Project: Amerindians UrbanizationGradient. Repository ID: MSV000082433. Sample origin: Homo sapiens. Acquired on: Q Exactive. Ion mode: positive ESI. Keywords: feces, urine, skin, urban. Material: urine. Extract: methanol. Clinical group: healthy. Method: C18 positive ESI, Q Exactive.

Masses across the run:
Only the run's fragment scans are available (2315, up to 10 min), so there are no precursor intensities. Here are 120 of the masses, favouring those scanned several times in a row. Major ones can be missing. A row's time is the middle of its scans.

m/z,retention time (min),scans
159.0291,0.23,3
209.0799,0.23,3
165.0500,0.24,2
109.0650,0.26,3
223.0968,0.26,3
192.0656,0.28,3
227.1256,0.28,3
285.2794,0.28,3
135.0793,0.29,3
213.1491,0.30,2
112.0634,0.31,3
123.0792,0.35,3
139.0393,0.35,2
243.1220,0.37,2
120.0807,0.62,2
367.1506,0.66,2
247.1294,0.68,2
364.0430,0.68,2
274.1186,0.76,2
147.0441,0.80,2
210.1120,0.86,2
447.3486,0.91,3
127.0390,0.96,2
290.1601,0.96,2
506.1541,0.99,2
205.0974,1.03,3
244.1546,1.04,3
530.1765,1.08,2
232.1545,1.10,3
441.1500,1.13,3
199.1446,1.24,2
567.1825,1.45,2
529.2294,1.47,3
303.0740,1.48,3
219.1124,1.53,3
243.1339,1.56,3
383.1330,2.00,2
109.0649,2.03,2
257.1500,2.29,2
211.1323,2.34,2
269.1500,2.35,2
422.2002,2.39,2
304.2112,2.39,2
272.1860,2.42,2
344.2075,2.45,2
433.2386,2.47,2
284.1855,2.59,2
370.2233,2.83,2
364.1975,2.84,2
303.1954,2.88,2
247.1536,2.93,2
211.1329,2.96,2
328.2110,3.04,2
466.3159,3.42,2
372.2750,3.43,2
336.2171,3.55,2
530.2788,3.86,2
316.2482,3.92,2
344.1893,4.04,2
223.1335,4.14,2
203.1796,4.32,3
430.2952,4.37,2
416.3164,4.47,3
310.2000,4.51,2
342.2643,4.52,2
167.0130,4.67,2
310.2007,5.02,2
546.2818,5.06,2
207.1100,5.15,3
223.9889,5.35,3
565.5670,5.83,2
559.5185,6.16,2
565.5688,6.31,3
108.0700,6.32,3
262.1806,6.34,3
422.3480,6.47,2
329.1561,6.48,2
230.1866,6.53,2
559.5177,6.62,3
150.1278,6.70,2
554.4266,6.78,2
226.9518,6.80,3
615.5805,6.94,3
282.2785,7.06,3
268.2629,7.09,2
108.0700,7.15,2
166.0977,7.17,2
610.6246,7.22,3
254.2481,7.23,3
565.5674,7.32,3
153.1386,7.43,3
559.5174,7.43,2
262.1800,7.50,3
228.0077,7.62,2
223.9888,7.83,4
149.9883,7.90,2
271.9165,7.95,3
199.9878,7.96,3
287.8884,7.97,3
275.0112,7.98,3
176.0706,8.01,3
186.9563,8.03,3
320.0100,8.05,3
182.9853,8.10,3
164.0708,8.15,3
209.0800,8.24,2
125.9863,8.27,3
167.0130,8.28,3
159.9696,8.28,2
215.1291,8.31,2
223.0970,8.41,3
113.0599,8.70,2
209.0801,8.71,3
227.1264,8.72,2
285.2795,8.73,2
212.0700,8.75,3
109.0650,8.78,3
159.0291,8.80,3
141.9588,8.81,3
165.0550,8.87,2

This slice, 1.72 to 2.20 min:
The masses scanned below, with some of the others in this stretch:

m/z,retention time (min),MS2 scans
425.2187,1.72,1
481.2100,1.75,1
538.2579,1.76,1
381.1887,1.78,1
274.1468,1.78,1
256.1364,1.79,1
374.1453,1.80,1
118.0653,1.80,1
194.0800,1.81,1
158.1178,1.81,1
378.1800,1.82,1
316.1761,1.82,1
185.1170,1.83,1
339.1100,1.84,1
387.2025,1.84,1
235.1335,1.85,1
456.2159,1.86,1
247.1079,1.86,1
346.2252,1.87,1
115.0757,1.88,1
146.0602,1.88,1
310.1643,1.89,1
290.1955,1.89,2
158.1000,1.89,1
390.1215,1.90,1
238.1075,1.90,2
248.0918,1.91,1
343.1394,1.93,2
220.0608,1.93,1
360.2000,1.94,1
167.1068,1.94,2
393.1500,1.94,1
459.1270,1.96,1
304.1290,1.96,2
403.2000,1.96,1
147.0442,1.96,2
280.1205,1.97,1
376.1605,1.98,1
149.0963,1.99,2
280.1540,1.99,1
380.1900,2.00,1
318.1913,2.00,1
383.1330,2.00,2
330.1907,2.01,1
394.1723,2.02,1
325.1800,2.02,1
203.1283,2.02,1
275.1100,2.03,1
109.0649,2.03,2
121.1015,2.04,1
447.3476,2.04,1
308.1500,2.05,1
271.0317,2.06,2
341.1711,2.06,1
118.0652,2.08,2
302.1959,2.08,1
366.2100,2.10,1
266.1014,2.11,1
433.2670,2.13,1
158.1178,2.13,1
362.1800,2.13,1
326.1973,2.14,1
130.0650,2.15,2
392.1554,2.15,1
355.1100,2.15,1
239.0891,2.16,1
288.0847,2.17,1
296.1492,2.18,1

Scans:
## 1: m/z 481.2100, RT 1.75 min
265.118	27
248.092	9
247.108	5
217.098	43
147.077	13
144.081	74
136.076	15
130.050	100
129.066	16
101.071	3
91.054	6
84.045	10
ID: Low-mass fragments fit 147.077 C5H11N2O3+, 144.081 C10H10N+, 136.076 C8H10NO+, 130.050 C5H8NO3+, 129.066 C5H9N2O2+, 91.054 C7H7+, 84.045 C4H6NO+. Possible markers: 136.076 (tyrosine immonium). No confident formula. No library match.

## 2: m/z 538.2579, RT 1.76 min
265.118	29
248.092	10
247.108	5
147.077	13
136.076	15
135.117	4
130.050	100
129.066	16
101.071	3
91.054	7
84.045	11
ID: Low-mass fragments fit 147.077 C5H11N2O3+, 136.076 C8H10NO+, 130.050 C5H8NO3+, 129.066 C5H9N2O2+, 91.054 C7H7+, 84.045 C4H6NO+. Possible markers: 136.076 (tyrosine immonium). Candidate ion formulas, none certain: C26H40N3O7S+, score 0.32. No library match.

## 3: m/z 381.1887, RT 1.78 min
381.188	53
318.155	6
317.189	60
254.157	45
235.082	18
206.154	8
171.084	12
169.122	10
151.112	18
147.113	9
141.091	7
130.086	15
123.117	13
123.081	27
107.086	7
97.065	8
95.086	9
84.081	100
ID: Low-mass fragments fit 151.112 C10H15O+, 147.113 C6H15N2O2+, 141.091 C8H13O2+, 130.086 C6H12NO2+, 123.117 C9H15+, 123.081 C8H11O+, 107.086 C8H11+, 97.065 C6H9O+, 95.086 C7H11+, 84.081 C5H10N+. Possible markers: 84.081 (lysine or pipecolate immonium). Candidate ion formulas, none certain: C16H33N2O4S2+, score 0.17. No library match.

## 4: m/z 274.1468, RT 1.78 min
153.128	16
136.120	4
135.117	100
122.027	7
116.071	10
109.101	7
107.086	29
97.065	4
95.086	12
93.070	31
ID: Likely formula C13H23NO3S ([M+H]+, ion C13H24NO3S+).
Peak assignments: 93.070 C7H9+ (loss of C6H15NO3S); 95.086 C7H11+ (loss of C6H13NO3S); 97.065 C6H9O+ (loss of C7H15NO2S); 107.086 C8H11+ (loss of C5H13NO3S); 109.101 C8H13+ (loss of C5H11NO3S); 116.071 C5H10NO2+ (loss of C8H14OS); 122.027 C3H8NO2S+ (loss of C10H16O); 135.117 C10H15+ (loss of C3H9NO3S); 153.128 C10H17O+ (loss of C3H7NO2S)
Ranked candidates for C13H23NO3S [M+H]+: CC1(O)CC2C(CC1SCC(N)C(=O)O)C2(C)C, p=0.06; CC1CCC(C(C)(C)SCC(N)C(=O)O)C(=O)C1, p=0.05; none of these, p=0.89

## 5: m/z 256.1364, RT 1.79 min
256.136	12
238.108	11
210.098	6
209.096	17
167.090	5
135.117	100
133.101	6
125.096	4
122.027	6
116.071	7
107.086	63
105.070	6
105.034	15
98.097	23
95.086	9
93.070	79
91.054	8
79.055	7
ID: Best ion formula, uncertain: C13H22NO2S+.
Peak assignments: 79.055 C6H7+ (loss of C7H15NO2S); 91.054 C7H7+ (loss of C6H15NO2S); 93.070 C7H9+ (loss of C6H13NO2S); 95.086 C7H11+ (loss of C6H11NO2S); 98.097 C6H12N+ (loss of C7H10O2S); 105.034 C7H5O+; 105.070 C8H9+ (loss of C5H13NO2S); 107.086 C8H11+ (loss of C5H11NO2S); 116.071 C5H10NO2+ (loss of C8H12S); 122.027 C3H8NO2S+ (loss of C10H14); 125.096 C8H13O+ (loss of C5H9NOS); 133.101 C10H13+ (loss of C3H9NO2S); 135.117 C10H15+ (loss of C3H7NO2S); 256.136 C13H22NO2S+ precursor

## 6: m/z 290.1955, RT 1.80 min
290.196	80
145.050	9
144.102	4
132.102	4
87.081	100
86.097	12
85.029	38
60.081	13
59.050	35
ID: Tentatively the lipid CAR 7:0;O (C14H27NO5, [M+H]+). This scan alone may not settle the call.
Peak assignments: 59.050 C3H7O+; 60.081 C3H10N+; 85.029 C4H5O2+; 86.097 C5H12N+; 87.081 C5H11O+; 144.102 C7H14NO2+ (loss of C7H14O3); 145.050 C6H9O4+ (loss of C8H19NO); 290.196 C14H28NO5+ precursor

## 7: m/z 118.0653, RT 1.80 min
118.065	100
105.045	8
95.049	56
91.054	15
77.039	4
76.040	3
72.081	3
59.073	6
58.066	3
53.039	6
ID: Composition C8H8N+; not identified further.

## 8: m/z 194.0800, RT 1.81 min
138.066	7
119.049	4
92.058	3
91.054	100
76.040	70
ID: [M+H]+ of C10H11NO3, probably Phenylacetylglycine, O=C(O)CNC(=O)Cc1ccccc1.
Peak assignments: 76.040 C2H6NO2+ (loss of C8H6O); 91.054 C7H7+ benzyl/tropylium; 119.049 C8H7O+ (*C(=O)Cc1ccccc1)
Ranked candidates for C10H11NO3 [M+H]+: Phenylacetylglycine, O=C(O)CNC(=O)Cc1ccccc1, p=0.90; none of these, p=0.10

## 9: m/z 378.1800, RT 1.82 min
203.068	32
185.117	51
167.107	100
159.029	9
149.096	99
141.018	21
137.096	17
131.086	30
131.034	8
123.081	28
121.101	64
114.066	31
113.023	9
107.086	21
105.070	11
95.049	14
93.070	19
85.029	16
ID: Low-mass fragments fit 149.096 C10H13O+, 137.096 C9H13O+, 131.086 C10H11+, 123.081 C8H11O+, 121.101 C9H13+, 114.066 C4H8N3O+, 113.023 C5H5O3+, 107.086 C8H11+, 105.070 C8H9+, 95.049 C6H7O+, 93.070 C7H9+, 85.029 C4H5O2+. No confident formula. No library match.

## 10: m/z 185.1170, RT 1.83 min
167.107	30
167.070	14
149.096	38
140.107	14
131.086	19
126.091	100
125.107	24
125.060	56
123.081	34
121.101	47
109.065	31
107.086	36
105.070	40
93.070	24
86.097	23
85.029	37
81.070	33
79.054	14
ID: Precursor loses H2O to 167.107, 2 H2O to 149.096, 3 H2O to 131.086, CH2O2 + H2O to 121.101. Low-mass fragments fit 126.091 C7H12NO+, 125.107 C7H13N2+, 125.060 C7H9O2+, 123.081 C8H11O+, 121.101 C9H13+, 109.065 C7H9O+, 107.086 C8H11+, 93.070 C7H9+, 85.029 C4H5O2+, 81.070 C6H9+, 79.054 C6H7+. No confident formula. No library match.

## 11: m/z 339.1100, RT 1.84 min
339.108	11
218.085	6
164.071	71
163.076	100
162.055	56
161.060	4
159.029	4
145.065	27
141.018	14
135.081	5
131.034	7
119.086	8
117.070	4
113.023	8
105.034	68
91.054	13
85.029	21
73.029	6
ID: Low-mass fragments fit 135.081 C9H11O+, 119.086 C9H11+, 113.023 C5H5O3+, 91.054 C7H7+, 85.029 C4H5O2+, 73.029 C3H5O2+. No confident formula. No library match.

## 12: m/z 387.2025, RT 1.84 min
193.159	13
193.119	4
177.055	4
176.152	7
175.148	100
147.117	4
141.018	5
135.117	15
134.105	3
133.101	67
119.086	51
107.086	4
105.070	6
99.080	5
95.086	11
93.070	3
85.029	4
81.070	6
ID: Likely formula C19H30O8 ([M+H]+, ion C19H31O8+).
Peak assignments: 81.070 C6H9+; 95.086 C7H11+; 99.080 C6H11O+; 105.070 C8H9+; 107.086 C8H11+; 119.086 C9H11+; 133.101 C10H13+; 135.117 C10H15+; 141.018 C6H5O4+; 175.148 C13H19+; 177.055 C10H9O3+; 193.159 C13H21O+ (loss of C6H10O7)

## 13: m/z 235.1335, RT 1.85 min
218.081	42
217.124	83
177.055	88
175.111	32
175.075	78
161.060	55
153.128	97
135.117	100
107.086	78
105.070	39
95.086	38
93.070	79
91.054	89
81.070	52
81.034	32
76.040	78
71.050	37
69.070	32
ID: Likely formula C14H18O3 ([M+H]+, ion C14H19O3+).
Peak assignments: 69.070 C5H9+ (loss of C9H10O3); 71.050 C4H7O+ (loss of C10H12O2); 81.034 C5H5O+ (loss of C9H14O2); 81.070 C6H9+ (loss of C8H10O3); 91.054 C7H7+ (loss of C7H12O3); 93.070 C7H9+ (loss of C7H10O3); 95.086 C7H11+ (loss of C7H8O3); 105.070 C8H9+ (loss of C6H10O3); 107.086 C8H11+ (loss of C6H8O3); 135.117 C10H15+ (loss of C4H4O3); 153.128 C10H17O+ (loss of C4H2O2); 161.060 C10H9O2+ (loss of C4H10O); 175.075 C11H11O2+ (loss of C3H8O); 175.111 C12H15O+ (loss of C2H4O2); 177.055 C10H9O3+ (loss of C4H10)
Ranked candidates for C14H18O3 [M+H]+: C=C1CCCC2(C)CC3(O)OC(=O)C=C3CC12, p=0.08; CC(C)=CCCC1=CCC2C(=O)OC(=O)C2C1, p=0.04; CC1=C(C)C2CCC3=CC(=O)OC3(O)C(C1)C2, p=0.04; none of these, p=0.84

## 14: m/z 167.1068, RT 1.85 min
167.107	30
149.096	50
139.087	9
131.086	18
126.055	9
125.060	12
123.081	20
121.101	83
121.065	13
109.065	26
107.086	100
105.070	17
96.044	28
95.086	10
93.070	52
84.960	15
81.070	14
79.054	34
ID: Likely formula C10H14O2 ([M+H]+, ion C10H15O2+).
Peak assignments: 79.054 C6H7+ (loss of C4H8O2); 81.070 C6H9+ (loss of C4H6O2); 93.070 C7H9+ (loss of C3H6O2); 95.086 C7H11+ (loss of C3H4O2); 105.070 C8H9+ (loss of C2H6O2); 107.086 C8H11+ (loss of C2H4O2); 109.065 C7H9O+ (loss of C3H6O); 121.065 C8H9O+ (loss of C2H6O); 121.101 C9H13+ (loss of CH2O2); 123.081 C8H11O+ (loss of C2H4O); 125.060 C7H9O2+ (loss of C3H6); 131.086 C10H11+ (loss of 2 H2O); 149.096 C10H13O+ (loss of H2O); 167.107 C10H15O2+ precursor

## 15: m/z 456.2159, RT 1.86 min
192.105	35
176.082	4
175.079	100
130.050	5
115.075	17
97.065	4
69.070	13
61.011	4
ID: Candidate ion formulas, none certain: C21H34N3O6S+, score 0.59. If right, neutral C21H33N3O6S, [M+H]+. Assuming C21H34N3O6S+: peaks explained: 192.105 C8H18NO2S+, 175.079 C8H15O2S+, 130.050 C5H8NO3+, 115.075 C6H11O2+, 97.065 C6H9O+, 69.070 C5H9+, 61.011 C2H5S+. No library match.

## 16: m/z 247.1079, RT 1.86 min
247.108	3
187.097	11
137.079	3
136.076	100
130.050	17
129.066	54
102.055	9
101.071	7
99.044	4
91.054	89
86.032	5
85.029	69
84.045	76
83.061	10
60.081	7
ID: [M+H-H2O]+ of C13H16N2O4, probably Phenylacetylglutamine, NC(=O)CCC(NC(=O)Cc1ccccc1)C(=O)O. Class: Carboxylic acids and derivatives.
Peak assignments: 60.081 C3H10N+ (loss of C10H5NO3); 83.061 C4H7N2+ (loss of C9H8O3); 84.045 C4H6NO+ (loss of C9H9NO2); 85.029 C4H5O2+ (loss of C9H10N2O); 91.054 C7H7+ benzyl/tropylium; 101.071 C4H9N2O+ (loss of C9H6O2); 102.055 C4H8NO2+ (loss of C9H7NO); 129.066 C5H9N2O2+ (loss of C8H6O); 130.050 C5H8NO3+ (*C(CCC(N)=O)C(=O)O); 136.076 C8H10NO+ (*NC(=O)Cc1ccccc1); 247.108 C13H15N2O3+ precursor
Ranked candidates: Phenylacetylglutamine, NC(=O)CCC(NC(=O)Cc1ccccc1)C(=O)O as [M+H-H2O]+, p=0.90; Antineoplaston A10, O=C1CCC(NC(=O)Cc2ccccc2)C(=O)N1 as [M+H]+, p=0.07; none of these, p=0.03

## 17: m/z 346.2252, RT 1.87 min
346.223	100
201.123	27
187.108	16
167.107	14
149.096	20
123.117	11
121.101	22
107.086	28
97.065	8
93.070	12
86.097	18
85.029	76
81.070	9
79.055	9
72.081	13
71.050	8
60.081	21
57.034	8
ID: Low-mass fragments fit 123.117 C9H15+, 121.101 C9H13+, 107.086 C8H11+, 97.065 C6H9O+, 93.070 C7H9+, 86.097 C5H12N+, 85.029 C4H5O2+, 81.070 C6H9+, 79.055 C6H7+, 72.081 C4H10N+, 71.050 C4H7O+, 60.081 C3H10N+, 57.034 C3H5O+. Possible markers: 86.097 (leucine or isoleucine immonium), 85.029 (the acylcarnitine marker). No confident formula. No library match.

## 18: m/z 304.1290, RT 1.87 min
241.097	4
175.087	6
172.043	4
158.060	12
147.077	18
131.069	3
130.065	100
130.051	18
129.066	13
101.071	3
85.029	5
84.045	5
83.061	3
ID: [M+H]+ of C15H17N3O4, probably indol-3-ylacetylglutamine, NC(=O)CCC(NC(=O)Cc1c[nH]c2ccccc12)C(=O)O.
Peak assignments: 84.045 C4H6NO+; 85.029 C4H5O2+; 129.066 C5H9N2O2+ (loss of C10H9NO2); 130.051 C5H8NO3+ (*C(CCC(N)=O)C(=O)O); 130.065 C9H8N+ indolylmethyl (quinolinium); 147.077 C5H11N2O3+ (*NC(CCC(N)=O)C(=O)O); 158.060 C10H8NO+ (*C(=O)Cc1c[nH]c2ccccc12); 175.087 C10H11N2O+ (*NC(=O)Cc1c[nH]c2ccccc12); 241.097 C14H13N2O2+ (loss of CH5NO2)
Ranked candidates for C15H17N3O4 [M+H]+: indol-3-ylacetylglutamine, NC(=O)CCC(NC(=O)Cc1c[nH]c2ccccc12)C(=O)O, p=0.72; none of these, p=0.28

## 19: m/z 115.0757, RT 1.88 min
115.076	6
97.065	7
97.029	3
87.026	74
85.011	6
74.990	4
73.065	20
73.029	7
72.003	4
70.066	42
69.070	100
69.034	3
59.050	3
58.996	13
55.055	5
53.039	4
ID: Precursor loses C2H2O to 73.065, CH2O2 to 69.070. Low-mass fragments fit 97.065 C6H9O+, 73.065 C4H9O+, 73.029 C3H5O2+, 70.066 C4H8N+, 69.070 C5H9+, 55.055 C4H7+. Possible markers: 70.066 (proline immonium). No confident formula. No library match.

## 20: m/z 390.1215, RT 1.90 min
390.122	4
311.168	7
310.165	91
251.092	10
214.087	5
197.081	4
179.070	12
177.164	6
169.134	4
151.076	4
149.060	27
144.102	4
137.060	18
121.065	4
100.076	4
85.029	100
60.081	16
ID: Likely formula C16H23NO8S ([M+H]+, ion C16H24NO8S+).
Peak assignments: 60.081 C3H10N+; 85.029 C4H5O2+; 137.060 C8H9O2+; 144.102 C7H14NO2+; 149.060 C9H9O2+; 177.164 C13H21+; 179.070 C10H11O3+; 214.087 C13H12NO2+; 251.092 C13H15O5+ (loss of C3H9NO3S); 310.165 C16H24NO5+ (loss of SO3); 390.122 C16H24NO8S+ precursor
Ranked candidates for C16H23NO8S [M+H]+: C[N+](C)(C)CC(CC(=O)[O-])OC(=O)CCc1cccc(OS(=O)(=O)O)c1 (in silico), p=0.16; none of these, p=0.84

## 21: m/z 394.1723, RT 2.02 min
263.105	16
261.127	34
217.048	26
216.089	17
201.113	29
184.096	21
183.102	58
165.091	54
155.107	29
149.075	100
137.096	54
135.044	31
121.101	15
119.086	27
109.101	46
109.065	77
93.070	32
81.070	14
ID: Low-mass fragments fit 155.107 C9H15O2+, 137.096 C9H13O+, 121.101 C9H13+, 119.086 C9H11+, 109.101 C8H13+, 109.065 C7H9O+, 93.070 C7H9+, 81.070 C6H9+. No confident formula. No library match.

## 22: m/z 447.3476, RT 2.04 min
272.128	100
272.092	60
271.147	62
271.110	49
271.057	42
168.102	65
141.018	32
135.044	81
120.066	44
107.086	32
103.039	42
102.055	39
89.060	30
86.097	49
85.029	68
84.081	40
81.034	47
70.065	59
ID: Low-mass fragments fit 120.066 C4H10NO3+, 107.086 C8H11+, 103.039 C4H7O3+, 102.055 C4H8NO2+, 89.060 C4H9O2+, 86.097 C5H12N+, 85.029 C4H5O2+, 84.081 C5H10N+, 81.034 C5H5O+, 70.065 C4H8N+. Possible markers: 89.060 (polyethylene glycol unit), 86.097 (leucine or isoleucine immonium), 84.081 (lysine or pipecolate immonium). No confident formula. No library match.

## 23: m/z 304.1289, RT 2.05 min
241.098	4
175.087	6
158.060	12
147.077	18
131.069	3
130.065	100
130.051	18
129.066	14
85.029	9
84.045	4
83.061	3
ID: [M+H]+ of C15H17N3O4, probably indol-3-ylacetylglutamine, NC(=O)CCC(NC(=O)Cc1c[nH]c2ccccc12)C(=O)O. Class: Carboxylic acids and derivatives.
Peak assignments: 84.045 C4H6NO+; 85.029 C4H5O2+; 129.066 C5H9N2O2+ (loss of C10H9NO2); 130.051 C5H8NO3+ (*C(CCC(N)=O)C(=O)O); 130.065 C9H8N+ indolylmethyl (quinolinium); 147.077 C5H11N2O3+ (*NC(CCC(N)=O)C(=O)O); 158.060 C10H8NO+ (*C(=O)Cc1c[nH]c2ccccc12); 175.087 C10H11N2O+ (*NC(=O)Cc1c[nH]c2ccccc12); 241.098 C14H13N2O2+ (loss of CH5NO2)
Ranked candidates for C15H17N3O4 [M+H]+: indol-3-ylacetylglutamine, NC(=O)CCC(NC(=O)Cc1c[nH]c2ccccc12)C(=O)O, p=0.72; none of these, p=0.28

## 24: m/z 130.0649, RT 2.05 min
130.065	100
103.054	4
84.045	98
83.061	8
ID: Best ion formula, uncertain: C9H8N+. May be an in-source fragment.

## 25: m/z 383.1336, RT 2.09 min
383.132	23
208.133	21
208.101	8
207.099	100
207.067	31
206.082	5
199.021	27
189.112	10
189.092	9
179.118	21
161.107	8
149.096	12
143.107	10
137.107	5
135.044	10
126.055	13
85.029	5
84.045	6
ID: Likely formula C16H24O9 ([M+Na]+, ion C16H24NaO9+). This scan alone may not settle the call.
Peak assignments: 85.029 C4H5O2+; 135.044 C8H7O2+; 143.107 C8H15O2+; 149.096 C10H13O+; 189.092 C12H13O2+; 189.112 C9H17O4+ (loss of C7H7NaO5); 199.021 C6H8NaO6+ (loss of C10H16O3); 207.099 C10H16NaO3+ (loss of C6H8O6); 383.132 C16H24NaO9+ precursor
Ranked candidates for C16H24O9 [M+Na]+: CC(=CC1C(C(=O)OC2OC(C(=O)O)C(O)C(O)C2O)C1(C)C)CO, p=0.10; none of these, p=0.90

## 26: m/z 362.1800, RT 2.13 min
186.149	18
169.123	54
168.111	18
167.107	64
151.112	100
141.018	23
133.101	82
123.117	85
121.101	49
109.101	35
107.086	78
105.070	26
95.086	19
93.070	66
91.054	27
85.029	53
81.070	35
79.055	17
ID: Best ion formula, uncertain: C16H28NO8+. This ion alone may not settle the call.
Peak assignments: 79.055 C6H7+; 81.070 C6H9+; 85.029 C4H5O2+; 91.054 C7H7+; 93.070 C7H9+; 95.086 C7H11+; 105.070 C8H9+; 107.086 C8H11+; 109.101 C8H13+; 121.101 C9H13+; 123.117 C9H15+; 133.101 C10H13+; 141.018 C6H5O4+; 151.112 C10H15O+; 167.107 C10H15O2+ (loss of C6H13NO6); 169.123 C10H17O2+ (loss of C6H11NO6); 186.149 C10H20NO2+ (loss of C6H8O6)

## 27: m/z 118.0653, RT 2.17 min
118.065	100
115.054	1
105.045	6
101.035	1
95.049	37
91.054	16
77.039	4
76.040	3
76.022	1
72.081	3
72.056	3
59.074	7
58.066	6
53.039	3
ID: Composition C8H8N+; not identified further. May be an in-source fragment.

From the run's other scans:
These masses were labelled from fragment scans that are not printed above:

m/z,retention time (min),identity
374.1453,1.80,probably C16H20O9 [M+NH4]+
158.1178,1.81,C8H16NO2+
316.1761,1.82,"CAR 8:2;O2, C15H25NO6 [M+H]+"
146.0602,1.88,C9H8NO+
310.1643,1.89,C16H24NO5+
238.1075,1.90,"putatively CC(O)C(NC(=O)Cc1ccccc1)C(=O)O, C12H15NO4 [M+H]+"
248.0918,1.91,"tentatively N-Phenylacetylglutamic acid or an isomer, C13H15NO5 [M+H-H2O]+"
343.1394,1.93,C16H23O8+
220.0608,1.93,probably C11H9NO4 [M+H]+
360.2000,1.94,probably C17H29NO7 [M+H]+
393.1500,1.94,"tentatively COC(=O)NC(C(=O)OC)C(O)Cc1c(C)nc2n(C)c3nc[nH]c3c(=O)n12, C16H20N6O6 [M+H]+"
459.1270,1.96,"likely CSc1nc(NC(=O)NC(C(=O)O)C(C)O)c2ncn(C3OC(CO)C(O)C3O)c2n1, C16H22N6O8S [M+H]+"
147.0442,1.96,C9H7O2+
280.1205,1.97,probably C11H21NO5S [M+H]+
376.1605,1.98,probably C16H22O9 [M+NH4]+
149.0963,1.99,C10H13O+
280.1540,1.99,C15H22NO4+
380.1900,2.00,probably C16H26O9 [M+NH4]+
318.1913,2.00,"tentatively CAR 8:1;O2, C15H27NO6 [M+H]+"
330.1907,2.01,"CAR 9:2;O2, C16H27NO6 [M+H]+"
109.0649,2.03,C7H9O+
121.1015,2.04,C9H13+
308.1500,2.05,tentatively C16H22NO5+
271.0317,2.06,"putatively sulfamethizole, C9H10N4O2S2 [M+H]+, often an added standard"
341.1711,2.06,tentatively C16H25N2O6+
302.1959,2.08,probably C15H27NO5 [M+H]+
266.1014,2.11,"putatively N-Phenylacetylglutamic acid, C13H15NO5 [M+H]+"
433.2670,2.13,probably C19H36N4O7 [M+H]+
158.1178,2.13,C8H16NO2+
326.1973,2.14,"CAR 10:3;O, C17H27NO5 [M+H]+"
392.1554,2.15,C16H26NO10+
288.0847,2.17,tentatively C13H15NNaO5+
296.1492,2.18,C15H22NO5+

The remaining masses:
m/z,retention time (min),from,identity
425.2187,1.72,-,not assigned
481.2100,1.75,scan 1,not assigned
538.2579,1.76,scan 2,not assigned
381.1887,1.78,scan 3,not assigned
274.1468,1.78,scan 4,probably C13H23NO3S [M+H]+
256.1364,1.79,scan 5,tentatively C13H22NO2S+
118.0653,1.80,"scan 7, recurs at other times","probably C8H8N+ (perhaps background, or a peak's tail)"
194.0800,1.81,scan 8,"likely Phenylacetylglycine, C10H11NO3 [M+H]+"
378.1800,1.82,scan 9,not assigned
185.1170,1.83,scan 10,not assigned
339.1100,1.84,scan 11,not assigned
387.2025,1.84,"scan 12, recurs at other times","probably C19H30O8 [M+H]+ (perhaps background, or a peak's tail)"
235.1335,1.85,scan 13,probably C14H18O3 [M+H]+
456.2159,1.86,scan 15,not assigned
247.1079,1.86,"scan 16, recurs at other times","likely Phenylacetylglutamine, C13H16N2O4 [M+H-H2O]+ (perhaps background, or a peak's tail)"
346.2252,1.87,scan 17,not assigned
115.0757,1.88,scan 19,not assigned
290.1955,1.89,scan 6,"tentatively CAR 7:0;O, C14H27NO5 [M+H]+"
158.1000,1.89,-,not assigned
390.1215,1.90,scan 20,probably C16H23NO8S [M+H]+
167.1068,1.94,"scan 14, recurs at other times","probably C10H14O2 [M+H]+ (perhaps background, or a peak's tail)"
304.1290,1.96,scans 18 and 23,"likely indol-3-ylacetylglutamine, C15H17N3O4 [M+H]+"
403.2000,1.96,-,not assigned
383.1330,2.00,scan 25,probably C16H24O9 [M+Na]+
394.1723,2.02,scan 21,not assigned
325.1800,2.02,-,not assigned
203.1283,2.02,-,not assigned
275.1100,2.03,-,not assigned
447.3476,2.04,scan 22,not assigned
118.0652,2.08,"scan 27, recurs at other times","probably C8H8N+ (perhaps background, or a peak's tail)"
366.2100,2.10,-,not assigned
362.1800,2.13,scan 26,tentatively C16H28NO8+
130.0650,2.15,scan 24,tentatively C9H8N+
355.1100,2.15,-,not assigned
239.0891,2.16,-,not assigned